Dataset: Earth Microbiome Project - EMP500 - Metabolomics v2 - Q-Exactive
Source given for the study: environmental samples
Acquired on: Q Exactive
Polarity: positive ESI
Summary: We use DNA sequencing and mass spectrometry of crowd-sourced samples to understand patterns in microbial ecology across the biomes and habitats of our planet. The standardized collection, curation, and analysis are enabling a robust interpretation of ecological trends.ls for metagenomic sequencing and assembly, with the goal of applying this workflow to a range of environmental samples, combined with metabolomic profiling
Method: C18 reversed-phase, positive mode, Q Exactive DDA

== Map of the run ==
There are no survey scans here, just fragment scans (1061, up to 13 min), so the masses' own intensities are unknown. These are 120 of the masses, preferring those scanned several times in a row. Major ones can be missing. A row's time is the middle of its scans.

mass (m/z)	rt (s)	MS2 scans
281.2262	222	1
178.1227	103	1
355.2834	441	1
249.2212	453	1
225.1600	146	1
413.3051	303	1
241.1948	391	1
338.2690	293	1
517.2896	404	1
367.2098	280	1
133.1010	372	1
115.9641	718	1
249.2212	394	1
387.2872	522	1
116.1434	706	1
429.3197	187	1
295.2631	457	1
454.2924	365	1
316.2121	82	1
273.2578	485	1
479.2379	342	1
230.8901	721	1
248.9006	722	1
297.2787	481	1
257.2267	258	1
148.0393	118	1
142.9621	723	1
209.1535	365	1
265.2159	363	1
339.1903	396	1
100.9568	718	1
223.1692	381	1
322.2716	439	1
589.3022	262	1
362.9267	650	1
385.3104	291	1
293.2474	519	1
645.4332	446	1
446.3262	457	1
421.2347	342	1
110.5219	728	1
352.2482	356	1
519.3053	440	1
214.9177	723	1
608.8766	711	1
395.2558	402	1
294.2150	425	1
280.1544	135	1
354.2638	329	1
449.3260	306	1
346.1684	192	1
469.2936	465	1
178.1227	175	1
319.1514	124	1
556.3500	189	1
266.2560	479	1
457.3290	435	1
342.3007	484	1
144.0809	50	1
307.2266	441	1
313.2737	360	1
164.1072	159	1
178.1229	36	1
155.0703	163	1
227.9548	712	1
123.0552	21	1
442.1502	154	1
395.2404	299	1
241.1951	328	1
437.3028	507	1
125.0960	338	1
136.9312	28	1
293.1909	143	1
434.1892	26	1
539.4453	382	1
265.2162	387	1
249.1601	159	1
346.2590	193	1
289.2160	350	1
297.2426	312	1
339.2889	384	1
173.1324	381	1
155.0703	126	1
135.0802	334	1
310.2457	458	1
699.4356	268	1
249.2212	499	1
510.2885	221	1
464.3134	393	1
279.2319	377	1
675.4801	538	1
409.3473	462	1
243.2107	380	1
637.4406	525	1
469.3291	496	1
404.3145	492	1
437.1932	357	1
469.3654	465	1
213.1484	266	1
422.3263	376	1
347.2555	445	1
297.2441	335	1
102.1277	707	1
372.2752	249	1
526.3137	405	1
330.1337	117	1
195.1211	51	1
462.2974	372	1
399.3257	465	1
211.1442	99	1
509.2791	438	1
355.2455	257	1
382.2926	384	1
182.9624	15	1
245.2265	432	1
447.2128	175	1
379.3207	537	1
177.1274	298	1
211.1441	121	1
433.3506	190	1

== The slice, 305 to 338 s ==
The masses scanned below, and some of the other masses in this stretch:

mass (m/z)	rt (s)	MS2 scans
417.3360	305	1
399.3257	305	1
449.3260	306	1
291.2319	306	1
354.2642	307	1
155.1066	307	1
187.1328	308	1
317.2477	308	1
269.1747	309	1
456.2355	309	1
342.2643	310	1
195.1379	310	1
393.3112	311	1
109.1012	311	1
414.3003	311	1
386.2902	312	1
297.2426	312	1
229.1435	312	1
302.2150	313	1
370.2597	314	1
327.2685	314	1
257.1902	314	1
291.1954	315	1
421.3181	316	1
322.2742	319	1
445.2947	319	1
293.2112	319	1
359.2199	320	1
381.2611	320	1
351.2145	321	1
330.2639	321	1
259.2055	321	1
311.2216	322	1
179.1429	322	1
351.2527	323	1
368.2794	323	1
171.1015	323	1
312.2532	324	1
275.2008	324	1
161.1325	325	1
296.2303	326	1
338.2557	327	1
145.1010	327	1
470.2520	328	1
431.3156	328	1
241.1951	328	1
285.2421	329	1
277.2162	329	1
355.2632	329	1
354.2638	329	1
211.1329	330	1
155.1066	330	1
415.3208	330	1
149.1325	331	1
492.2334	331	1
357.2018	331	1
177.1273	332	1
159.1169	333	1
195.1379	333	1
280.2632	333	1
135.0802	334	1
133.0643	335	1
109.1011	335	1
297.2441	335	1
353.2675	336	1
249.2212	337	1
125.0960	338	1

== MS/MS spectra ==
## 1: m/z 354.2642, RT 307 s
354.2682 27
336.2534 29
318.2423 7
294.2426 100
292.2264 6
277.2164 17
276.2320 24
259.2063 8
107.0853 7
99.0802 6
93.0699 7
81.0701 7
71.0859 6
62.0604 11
The ion is C20H36NO4+.
Annotated peaks: 336.2534 = C20H34NO3+ (loss of H2O) | 318.2423 = C20H32NO2+ (loss of 2 H2O) | 294.2426 = C18H32NO2+ (loss of C2H4O2) | 292.2264 = C18H30NO2+ (loss of C2H6O2) | 277.2164 = C18H29O2+ (loss of C2H7NO2) | 276.2320 = C18H30NO+ (loss of C2H6O3) | 259.2063 = C18H27O+ | 107.0853 = C8H11+ | 99.0802 = C6H11O+ | 93.0699 = C7H9+ | 81.0701 = C6H9+ | 71.0859 = C5H11+ | 62.0604 = C2H8NO+

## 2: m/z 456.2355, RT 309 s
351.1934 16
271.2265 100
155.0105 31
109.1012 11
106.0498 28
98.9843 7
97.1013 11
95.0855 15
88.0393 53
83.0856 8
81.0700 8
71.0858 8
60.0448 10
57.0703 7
Tentatively the lipid LPS 13:0 (C19H38NO9P, [M+H]+).
Annotated peaks: 351.1934 = C16H32O6P+ (loss of C3H7NO3) | 271.2265 = C16H31O3+ (loss of C3H8NO6P) | 155.0105 = C3H8O5P+ | 109.1012 = C8H13+ | 106.0498 = C3H8NO3+ | 98.9843 = H4O4P+ | 97.1013 = C7H13+ | 95.0855 = C7H11+ | 88.0393 = C3H6NO2+ | 83.0856 = C6H11+ | 81.0700 = C6H9+ | 71.0858 = C5H11+ | 60.0448 = C2H6NO+ | 57.0703 = C4H9+

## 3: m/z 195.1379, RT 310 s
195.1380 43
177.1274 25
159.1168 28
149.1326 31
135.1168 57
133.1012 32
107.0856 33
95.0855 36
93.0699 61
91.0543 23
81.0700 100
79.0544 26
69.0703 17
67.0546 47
The ion is C12H19O2+.
Annotated peaks: 195.1380 = C12H19O2+ (precursor) | 177.1274 = C12H17O+ (loss of H2O) | 159.1168 = C12H15+ (loss of 2 H2O) | 149.1326 = C11H17+ (loss of CH2O2) | 135.1168 = C10H15+ (loss of C2H4O2) | 133.1012 = C10H13+ (loss of C2H6O2) | 107.0856 = C8H11+ (loss of C4H8O2) | 95.0855 = C7H11+ (loss of C5H8O2) | 93.0699 = C7H9+ (loss of C5H10O2) | 91.0543 = C7H7+ (loss of C5H12O2) | 81.0700 = C6H9+ (loss of C6H10O2) | 79.0544 = C6H7+ (loss of C6H12O2) | 69.0703 = C5H9+ (loss of C7H10O2) | 67.0546 = C5H7+ (loss of C7H12O2)

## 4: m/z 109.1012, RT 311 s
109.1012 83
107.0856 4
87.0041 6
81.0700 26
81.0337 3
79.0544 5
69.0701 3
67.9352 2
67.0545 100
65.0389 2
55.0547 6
The ion is C8H13+.
Annotated peaks: 109.1012 = C8H13+ (precursor) | 81.0700 = C6H9+ (loss of C2H4) | 79.0544 = C6H7+ (loss of C2H6) | 67.0545 = C5H7+ (loss of C3H6) | 55.0547 = C4H7+ (loss of C4H6)

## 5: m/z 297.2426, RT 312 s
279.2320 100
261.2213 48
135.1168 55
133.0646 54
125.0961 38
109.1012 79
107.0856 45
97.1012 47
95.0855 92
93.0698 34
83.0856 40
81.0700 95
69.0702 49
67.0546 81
Tentatively the lipid FA 18:1;O2 (C18H34O4, [M+H-H2O]+).
Annotated peaks: 279.2320 = C18H31O2+ (loss of H2O) | 261.2213 = C18H29O+ (loss of 2 H2O) | 135.1168 = C10H15+ (loss of C8H18O3) | 133.0646 = C9H9O+ | 125.0961 = C8H13O+ (loss of C10H20O2) | 109.1012 = C8H13+ (loss of C10H20O3) | 107.0856 = C8H11+ (loss of C10H22O3) | 97.1012 = C7H13+ | 95.0855 = C7H11+ | 93.0698 = C7H9+ | 83.0856 = C6H11+ | 81.0700 = C6H9+ | 69.0702 = C5H9+ | 67.0546 = C5H7+

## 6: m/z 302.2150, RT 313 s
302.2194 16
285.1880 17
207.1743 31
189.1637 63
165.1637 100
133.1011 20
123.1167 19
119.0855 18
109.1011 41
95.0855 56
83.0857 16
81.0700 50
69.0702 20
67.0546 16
Ion formula probably C16H32NO2S+.
Annotated peaks: 285.1880 = C16H29O2S+ (loss of NH3) | 207.1743 = C14H23O+ | 189.1637 = C14H21+ | 165.1637 = C12H21+ (loss of C4H11NO2S) | 133.1011 = C10H13+ | 123.1167 = C9H15+ (loss of C7H17NO2S) | 119.0855 = C9H11+ | 109.1011 = C8H13+ (loss of C8H19NO2S) | 95.0855 = C7H11+ | 83.0857 = C6H11+ | 81.0700 = C6H9+ | 69.0702 = C5H9+ | 67.0546 = C5H7+

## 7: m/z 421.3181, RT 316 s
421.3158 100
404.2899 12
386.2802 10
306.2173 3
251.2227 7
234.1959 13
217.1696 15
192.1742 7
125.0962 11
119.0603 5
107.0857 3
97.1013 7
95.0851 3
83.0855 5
Mass differences fit H2O + NH3 to 386.2802. Candidate ion formulas, none certain: C23H41N4O3+, score 0.84. Top candidate: [M+H]+ of C23H40N4O3. Assuming C23H41N4O3+: assigned ions: 404.2899 C23H38N3O3+, 386.2802 C23H36N3O2+, 306.2173 C17H28N3O2+, 251.2227 C14H27N4+, 234.1959 C14H24N3+, 217.1696 C14H21N2+, 192.1742 C13H22N+, 125.0962 C8H13O+, 119.0603 C7H7N2+, 107.0857 C8H11+, 97.1013 C7H13+, 95.0851 C7H11+, 83.0855 C6H11+.

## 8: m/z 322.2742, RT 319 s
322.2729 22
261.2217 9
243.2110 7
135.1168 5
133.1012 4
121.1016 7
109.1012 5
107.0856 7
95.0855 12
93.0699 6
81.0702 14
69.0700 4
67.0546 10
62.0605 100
Tentatively the lipid NAE 18:3 (C20H35NO2, [M+H]+).
Annotated peaks: 322.2729 = C20H36NO2+ (precursor) | 261.2217 = C18H29O+ (loss of C2H7NO) | 243.2110 = C18H27+ | 135.1168 = C10H15+ (loss of C10H21NO2) | 133.1012 = C10H13+ (loss of C10H23NO2) | 109.1012 = C8H13+ | 107.0856 = C8H11+ | 95.0855 = C7H11+ | 93.0699 = C7H9+ | 81.0702 = C6H9+ | 67.0546 = C5H7+ | 62.0605 = C2H8NO+

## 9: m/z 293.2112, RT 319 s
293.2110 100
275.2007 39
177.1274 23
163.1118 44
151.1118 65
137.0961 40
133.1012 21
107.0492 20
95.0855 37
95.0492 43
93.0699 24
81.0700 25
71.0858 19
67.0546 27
The ion is C18H29O3+.
Annotated peaks: 293.2110 = C18H29O3+ (precursor) | 275.2007 = C18H27O2+ (loss of H2O) | 177.1274 = C12H17O+ (loss of C6H12O2) | 163.1118 = C11H15O+ (loss of C7H14O2) | 151.1118 = C10H15O+ (loss of C8H14O2) | 137.0961 = C9H13O+ (loss of C9H16O2) | 133.1012 = C10H13+ (loss of C8H16O3) | 107.0492 = C7H7O+ (loss of C11H22O2) | 95.0855 = C7H11+ (loss of C11H18O3) | 95.0492 = C6H7O+ (loss of C12H22O2) | 93.0699 = C7H9+ | 81.0700 = C6H9+ | 71.0858 = C5H11+ | 67.0546 = C5H7+

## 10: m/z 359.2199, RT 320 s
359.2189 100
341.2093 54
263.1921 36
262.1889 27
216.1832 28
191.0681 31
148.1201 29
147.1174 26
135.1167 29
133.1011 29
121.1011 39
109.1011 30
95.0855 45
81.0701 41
Ion formula probably C20H32NaO4+. This scan alone may not settle the call.
Structure candidates for C20H32O4 [M+Na]+, most likely first: Prostaglandin A1, CCCCCC(O)C=CC1C=CC(=O)C1CCCCCCC(=O)O, p=8% | PGB1, CCCCCC(O)C=CC1=C(CCCCCCC(=O)O)C(=O)CC1, p=6% | other, p=86%
Annotated peaks: 359.2189 = C20H32NaO4+ (precursor) | 341.2093 = C20H30NaO3+ (loss of H2O) | 191.0681 = C9H12NaO3+ (loss of C11H20O) | 147.1174 = C11H15+ | 135.1167 = C10H15+ | 133.1011 = C10H13+ | 109.1011 = C8H13+ | 95.0855 = C7H11+ | 81.0701 = C6H9+

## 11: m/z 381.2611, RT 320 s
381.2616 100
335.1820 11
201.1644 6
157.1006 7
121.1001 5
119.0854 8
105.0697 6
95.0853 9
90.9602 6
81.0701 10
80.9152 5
Ion formula probably C20H38NaO5+. This scan alone may not settle the call.
Annotated peaks: 381.2616 = C20H38NaO5+ (precursor) | 201.1644 = C15H21+ | 157.1006 = C12H13+ | 119.0854 = C9H11+ | 105.0697 = C8H9+ | 95.0853 = C7H11+ | 81.0701 = C6H9+

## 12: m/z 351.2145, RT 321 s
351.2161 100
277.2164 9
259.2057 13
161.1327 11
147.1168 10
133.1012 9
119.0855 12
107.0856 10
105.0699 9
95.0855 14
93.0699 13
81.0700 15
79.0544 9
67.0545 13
Ion formula probably C18H32NaO5+.
Annotated peaks: 351.2161 = C18H32NaO5+ (precursor) | 277.2164 = C18H29O2+ | 259.2057 = C18H27O+ | 161.1327 = C12H17+ | 147.1168 = C11H15+ | 133.1012 = C10H13+ | 119.0855 = C9H11+ | 107.0856 = C8H11+ | 105.0699 = C8H9+ | 95.0855 = C7H11+ | 93.0699 = C7H9+ | 81.0700 = C6H9+ | 79.0544 = C6H7+ | 67.0545 = C5H7+

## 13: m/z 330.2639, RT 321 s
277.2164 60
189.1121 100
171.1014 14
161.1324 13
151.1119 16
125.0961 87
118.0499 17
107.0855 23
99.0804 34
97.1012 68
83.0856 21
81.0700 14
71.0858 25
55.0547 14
The ion is C18H36NO4+. Class: Fatty Acyls.
Annotated peaks: 277.2164 = C18H29O2+ (loss of 2 H2O + NH3) | 189.1121 = C9H17O4+ (loss of C9H19N) | 171.1014 = C9H15O3+ (loss of C9H21NO) | 161.1324 = C12H17+ | 151.1119 = C10H15O+ | 125.0961 = C8H13O+ | 107.0855 = C8H11+ | 99.0804 = C6H11O+ | 97.1012 = C7H13+ | 83.0856 = C6H11+ | 81.0700 = C6H9+ | 71.0858 = C5H11+ | 55.0547 = C4H7+

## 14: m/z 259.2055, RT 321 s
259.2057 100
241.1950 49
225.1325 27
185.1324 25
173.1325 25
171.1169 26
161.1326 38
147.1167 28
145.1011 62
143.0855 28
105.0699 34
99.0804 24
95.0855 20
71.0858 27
The ion is C18H27O+. Class: Fatty Acyls.
Annotated peaks: 259.2057 = C18H27O+ (precursor) | 241.1950 = C18H25+ (loss of H2O) | 185.1324 = C14H17+ (loss of C4H10O) | 173.1325 = C13H17+ (loss of C5H10O) | 171.1169 = C13H15+ (loss of C5H12O) | 161.1326 = C12H17+ (loss of C6H10O) | 147.1167 = C11H15+ (loss of C7H12O) | 145.1011 = C11H13+ (loss of C7H14O) | 143.0855 = C11H11+ (loss of C7H16O) | 105.0699 = C8H9+ (loss of C10H18O) | 99.0804 = C6H11O+ (loss of C12H16) | 95.0855 = C7H11+ (loss of C11H16O) | 71.0858 = C5H11+ (loss of C13H16O)

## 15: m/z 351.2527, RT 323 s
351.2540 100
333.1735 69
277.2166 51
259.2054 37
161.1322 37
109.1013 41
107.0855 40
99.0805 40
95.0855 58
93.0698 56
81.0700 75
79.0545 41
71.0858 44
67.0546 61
Tentatively the lipid MG 18:3;O (C21H36O5, [M+H-H2O]+).
Annotated peaks: 351.2540 = C21H35O4+ (precursor) | 277.2166 = C18H29O2+ (loss of C3H6O2) | 259.2054 = C18H27O+ (loss of C3H8O3) | 161.1322 = C12H17+ (loss of C9H18O4) | 109.1013 = C8H13+ | 107.0855 = C8H11+ | 99.0805 = C6H11O+ | 95.0855 = C7H11+ | 93.0698 = C7H9+ | 81.0700 = C6H9+ | 79.0545 = C6H7+ | 71.0858 = C5H11+ | 67.0546 = C5H7+

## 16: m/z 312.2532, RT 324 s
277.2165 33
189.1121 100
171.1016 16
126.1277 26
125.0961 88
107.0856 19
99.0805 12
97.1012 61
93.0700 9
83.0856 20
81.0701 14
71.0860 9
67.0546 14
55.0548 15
Ion formula probably C18H34NO3+. This ion alone may not settle the call.
Annotated peaks: 277.2165 = C18H29O2+ (loss of H2O + NH3) | 171.1016 = C9H15O3+ (loss of C9H19N) | 125.0961 = C8H13O+ (loss of C10H21NO2) | 107.0856 = C8H11+ | 99.0805 = C6H11O+ | 97.1012 = C7H13+ | 93.0700 = C7H9+ | 83.0856 = C6H11+ | 81.0701 = C6H9+ | 71.0860 = C5H11+ | 67.0546 = C5H7+ | 55.0548 = C4H7+

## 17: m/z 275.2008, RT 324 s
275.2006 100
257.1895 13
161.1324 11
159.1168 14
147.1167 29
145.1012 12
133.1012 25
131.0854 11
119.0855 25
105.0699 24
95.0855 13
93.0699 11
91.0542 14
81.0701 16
The ion is C18H27O2+. Class: Fatty Acyls.
Annotated peaks: 275.2006 = C18H27O2+ (precursor) | 257.1895 = C18H25O+ (loss of H2O) | 161.1324 = C12H17+ (loss of C6H10O2) | 159.1168 = C12H15+ (loss of C6H12O2) | 147.1167 = C11H15+ (loss of C7H12O2) | 145.1012 = C11H13+ (loss of C7H14O2) | 133.1012 = C10H13+ (loss of C8H14O2) | 131.0854 = C10H11+ (loss of C8H16O2) | 119.0855 = C9H11+ (loss of C9H16O2) | 105.0699 = C8H9+ (loss of C10H18O2) | 95.0855 = C7H11+ (loss of C11H16O2) | 93.0699 = C7H9+ (loss of C11H18O2) | 91.0542 = C7H7+ (loss of C11H20O2) | 81.0701 = C6H9+ (loss of C12H18O2)

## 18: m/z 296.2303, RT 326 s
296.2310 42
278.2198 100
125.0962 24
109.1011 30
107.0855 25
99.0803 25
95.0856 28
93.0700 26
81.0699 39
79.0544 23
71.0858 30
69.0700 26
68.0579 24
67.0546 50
The ion is C18H31O3+. The selected precursor is its M+1 isotope peak.

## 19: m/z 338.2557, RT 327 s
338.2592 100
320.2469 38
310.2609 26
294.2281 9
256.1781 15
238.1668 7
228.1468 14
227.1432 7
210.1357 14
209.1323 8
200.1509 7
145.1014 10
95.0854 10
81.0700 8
Ion formula probably C24H33O+. The selected precursor is its M+1 isotope peak.

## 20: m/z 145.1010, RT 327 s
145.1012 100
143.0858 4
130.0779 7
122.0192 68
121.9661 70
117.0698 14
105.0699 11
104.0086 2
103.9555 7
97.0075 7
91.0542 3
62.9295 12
The ion is C11H13+. This scan alone may not settle the call. Much of the strong signal is not assigned to this ion.

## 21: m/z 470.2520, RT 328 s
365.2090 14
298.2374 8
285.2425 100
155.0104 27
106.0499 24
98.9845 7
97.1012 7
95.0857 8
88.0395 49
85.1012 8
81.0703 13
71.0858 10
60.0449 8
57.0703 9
Tentatively the lipid LPS 14:0 (C20H40NO9P, [M+H]+).
Annotated peaks: 365.2090 = C17H34O6P+ (loss of C3H7NO3) | 298.2374 = C17H32NO3+ (loss of C3H9O6P) | 285.2425 = C17H33O3+ (loss of C3H8NO6P) | 155.0104 = C3H8O5P+ | 106.0499 = C3H8NO3+ | 98.9845 = H4O4P+ | 97.1012 = C7H13+ | 95.0857 = C7H11+ | 88.0395 = C3H6NO2+ | 85.1012 = C6H13+ | 81.0703 = C6H9+ | 71.0858 = C5H11+ | 60.0449 = C2H6NO+ | 57.0703 = C4H9+

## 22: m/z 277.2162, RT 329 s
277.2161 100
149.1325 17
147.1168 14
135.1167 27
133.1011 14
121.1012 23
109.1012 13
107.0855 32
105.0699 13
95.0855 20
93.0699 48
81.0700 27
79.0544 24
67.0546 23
The ion is C18H29O2+.
Annotated peaks: 277.2161 = C18H29O2+ (precursor) | 149.1325 = C11H17+ (loss of C7H12O2) | 147.1168 = C11H15+ (loss of C7H14O2) | 135.1167 = C10H15+ (loss of C8H14O2) | 133.1011 = C10H13+ (loss of C8H16O2) | 109.1012 = C8H13+ (loss of C10H16O2) | 107.0855 = C8H11+ (loss of C10H18O2) | 105.0699 = C8H9+ (loss of C10H20O2) | 95.0855 = C7H11+ (loss of C11H18O2) | 93.0699 = C7H9+ (loss of C11H20O2) | 81.0700 = C6H9+ (loss of C12H20O2) | 79.0544 = C6H7+ (loss of C12H22O2) | 67.0546 = C5H7+

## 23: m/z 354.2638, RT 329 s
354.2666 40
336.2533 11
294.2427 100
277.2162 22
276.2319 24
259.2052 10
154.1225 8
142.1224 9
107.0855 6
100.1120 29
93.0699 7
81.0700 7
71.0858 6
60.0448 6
The ion is C20H36NO4+.
Annotated peaks: 354.2666 = C20H36NO4+ (precursor) | 336.2533 = C20H34NO3+ (loss of H2O) | 294.2427 = C18H32NO2+ (loss of C2H4O2) | 277.2162 = C18H29O2+ (loss of C2H7NO2) | 276.2319 = C18H30NO+ (loss of C2H6O3) | 259.2052 = C18H27O+ | 154.1225 = C9H16NO+ | 142.1224 = C8H16NO+ | 107.0855 = C8H11+ | 100.1120 = C6H14N+ | 93.0699 = C7H9+ | 81.0700 = C6H9+ | 71.0858 = C5H11+ | 60.0448 = C2H6NO+

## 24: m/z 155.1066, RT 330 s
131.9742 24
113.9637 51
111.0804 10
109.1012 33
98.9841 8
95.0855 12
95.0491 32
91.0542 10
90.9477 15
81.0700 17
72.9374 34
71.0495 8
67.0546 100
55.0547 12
Likely formula C9H14O2 ([M+H]+, ion C9H15O2+).
Annotated peaks: 111.0804 = C7H11O+ (loss of C2H4O) | 109.1012 = C8H13+ (loss of CH2O2) | 95.0855 = C7H11+ (loss of C2H4O2) | 95.0491 = C6H7O+ (loss of C3H8O) | 91.0542 = C7H7+ | 81.0700 = C6H9+ (loss of C3H6O2) | 71.0495 = C4H7O+ (loss of C5H8O) | 67.0546 = C5H7+ (loss of C4H8O2) | 55.0547 = C4H7+ (loss of C5H8O2)

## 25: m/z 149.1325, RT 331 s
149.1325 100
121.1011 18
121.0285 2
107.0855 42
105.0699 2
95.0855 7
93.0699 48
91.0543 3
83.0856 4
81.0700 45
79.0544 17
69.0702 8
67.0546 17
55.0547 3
The ion is C11H17+.
Annotated peaks: 149.1325 = C11H17+ (precursor) | 107.0855 = C8H11+ (loss of C3H6) | 95.0855 = C7H11+ (loss of C4H6) | 93.0699 = C7H9+ (loss of C4H8) | 91.0543 = C7H7+ (loss of C4H10) | 83.0856 = C6H11+ (loss of C5H6) | 81.0700 = C6H9+ (loss of C5H8) | 79.0544 = C6H7+ (loss of C5H10) | 69.0702 = C5H9+ (loss of C6H8) | 67.0546 = C5H7+ (loss of C6H10) | 55.0547 = C4H7+ (loss of C7H10)

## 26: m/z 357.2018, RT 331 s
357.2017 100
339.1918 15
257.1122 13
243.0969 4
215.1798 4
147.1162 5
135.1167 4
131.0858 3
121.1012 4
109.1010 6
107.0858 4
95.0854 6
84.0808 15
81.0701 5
Mass differences fit H2O to 339.1918. Low-mass fragments fit 135.1167 C10H15+, 131.0858 C10H11+, 109.1010 C8H13+, 107.0858 C8H11+, 95.0854 C7H11+, 84.0808 C5H10N+, 81.0701 C6H9+.

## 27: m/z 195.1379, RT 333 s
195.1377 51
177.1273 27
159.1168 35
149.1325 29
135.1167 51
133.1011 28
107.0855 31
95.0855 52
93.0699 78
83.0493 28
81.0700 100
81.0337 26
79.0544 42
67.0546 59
The ion is C12H19O2+.
Annotated peaks: 195.1377 = C12H19O2+ (precursor) | 177.1273 = C12H17O+ (loss of H2O) | 159.1168 = C12H15+ (loss of 2 H2O) | 149.1325 = C11H17+ (loss of CH2O2) | 135.1167 = C10H15+ (loss of C2H4O2) | 133.1011 = C10H13+ (loss of C2H6O2) | 107.0855 = C8H11+ (loss of C4H8O2) | 95.0855 = C7H11+ (loss of C5H8O2) | 93.0699 = C7H9+ (loss of C5H10O2) | 83.0493 = C5H7O+ (loss of C7H12O) | 81.0700 = C6H9+ (loss of C6H10O2) | 81.0337 = C5H5O+ (loss of C7H14O) | 79.0544 = C6H7+ (loss of C6H12O2) | 67.0546 = C5H7+ (loss of C7H12O2)

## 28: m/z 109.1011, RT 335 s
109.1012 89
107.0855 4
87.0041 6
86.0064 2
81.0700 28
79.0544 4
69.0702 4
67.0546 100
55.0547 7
The ion is C8H13+.
Annotated peaks: 109.1012 = C8H13+ (precursor) | 81.0700 = C6H9+ (loss of C2H4) | 79.0544 = C6H7+ (loss of C2H6) | 69.0702 = C5H9+ (loss of C3H4) | 67.0546 = C5H7+ (loss of C3H6) | 55.0547 = C4H7+ (loss of C4H6)

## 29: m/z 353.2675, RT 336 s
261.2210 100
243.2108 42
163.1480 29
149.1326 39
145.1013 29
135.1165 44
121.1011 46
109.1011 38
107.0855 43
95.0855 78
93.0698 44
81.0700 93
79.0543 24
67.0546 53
Tentatively the lipid MG 18:3 (C21H36O4, [M+H]+).
Annotated peaks: 261.2210 = C18H29O+ (loss of C3H8O3) | 243.2108 = C18H27+ | 163.1480 = C12H19+ (loss of C9H18O4) | 149.1326 = C11H17+ | 145.1013 = C11H13+ | 135.1165 = C10H15+ | 109.1011 = C8H13+ | 107.0855 = C8H11+ | 95.0855 = C7H11+ | 93.0698 = C7H9+ | 81.0700 = C6H9+ | 79.0543 = C6H7+ | 67.0546 = C5H7+

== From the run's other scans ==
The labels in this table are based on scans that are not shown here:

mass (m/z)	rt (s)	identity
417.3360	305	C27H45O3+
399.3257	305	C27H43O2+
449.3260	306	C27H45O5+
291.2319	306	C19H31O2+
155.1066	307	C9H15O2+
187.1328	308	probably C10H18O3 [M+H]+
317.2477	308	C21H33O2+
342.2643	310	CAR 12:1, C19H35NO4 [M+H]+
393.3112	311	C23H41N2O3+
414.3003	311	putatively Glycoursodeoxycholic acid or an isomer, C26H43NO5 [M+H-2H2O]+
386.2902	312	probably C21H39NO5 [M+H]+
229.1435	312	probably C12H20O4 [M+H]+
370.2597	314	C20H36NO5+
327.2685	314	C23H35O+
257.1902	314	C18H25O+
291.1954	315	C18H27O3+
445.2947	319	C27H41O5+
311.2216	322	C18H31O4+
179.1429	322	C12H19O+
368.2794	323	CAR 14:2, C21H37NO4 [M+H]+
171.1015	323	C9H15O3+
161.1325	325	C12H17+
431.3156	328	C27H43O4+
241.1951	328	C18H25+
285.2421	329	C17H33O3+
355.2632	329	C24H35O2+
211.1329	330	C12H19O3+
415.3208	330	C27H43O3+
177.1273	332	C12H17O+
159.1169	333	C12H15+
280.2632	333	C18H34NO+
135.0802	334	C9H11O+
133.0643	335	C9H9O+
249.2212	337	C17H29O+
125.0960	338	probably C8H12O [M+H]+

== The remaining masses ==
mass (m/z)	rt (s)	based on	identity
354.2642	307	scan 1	C20H36NO4+
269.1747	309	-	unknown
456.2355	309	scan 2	tentatively LPS 13:0, C19H38NO9P [M+H]+, often an added standard
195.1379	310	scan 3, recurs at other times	C12H19O2+ (perhaps background, or a peak's tail)
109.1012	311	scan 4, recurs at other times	C8H13+ (perhaps background, or a peak's tail)
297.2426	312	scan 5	tentatively FA 18:1;O2, C18H34O4 [M+H-H2O]+
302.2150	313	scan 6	tentatively C16H32NO2S+
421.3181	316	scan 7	unknown
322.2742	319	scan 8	tentatively NAE 18:3, C20H35NO2 [M+H]+
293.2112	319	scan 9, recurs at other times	C18H29O3+ (perhaps background, or a peak's tail)
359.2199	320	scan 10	tentatively C20H32NaO4+
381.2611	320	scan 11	tentatively C20H38NaO5+
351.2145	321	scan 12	tentatively C18H32NaO5+
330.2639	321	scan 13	C18H36NO4+
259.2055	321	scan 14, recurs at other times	C18H27O+ (perhaps background, or a peak's tail)
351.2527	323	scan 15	tentatively MG 18:3;O, C21H36O5 [M+H-H2O]+
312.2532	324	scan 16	tentatively C18H34NO3+
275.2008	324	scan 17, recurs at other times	C18H27O2+ (perhaps background, or a peak's tail)
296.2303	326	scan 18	perhaps an isotope peak of C18H31O3+
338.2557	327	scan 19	perhaps an isotope peak of C24H33O+
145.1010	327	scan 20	probably C11H13+ (the spectrum may be mixed)
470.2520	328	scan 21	tentatively LPS 14:0, C20H40NO9P [M+H]+
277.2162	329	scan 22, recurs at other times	C18H29O2+ (perhaps background, or a peak's tail)
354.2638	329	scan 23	C20H36NO4+
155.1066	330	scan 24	probably C9H14O2 [M+H]+
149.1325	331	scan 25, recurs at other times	C11H17+ (perhaps background, or a peak's tail)
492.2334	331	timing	probably [M+Na]+ of the molecule that gives 470.2520 (tentatively LPS 14:0)
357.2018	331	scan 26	unknown
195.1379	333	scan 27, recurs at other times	C12H19O2+ (perhaps background, or a peak's tail)
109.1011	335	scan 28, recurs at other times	C8H13+ (perhaps background, or a peak's tail)
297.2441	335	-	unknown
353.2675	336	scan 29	tentatively MG 18:3, C21H36O4 [M+H]+

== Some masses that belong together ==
- At 328 s, 2 masses probably come from one molecule, tentatively LPS 14:0 (C20H40NO9P): 470.2520 [M+H]+ and 492.2334 [M+Na]+.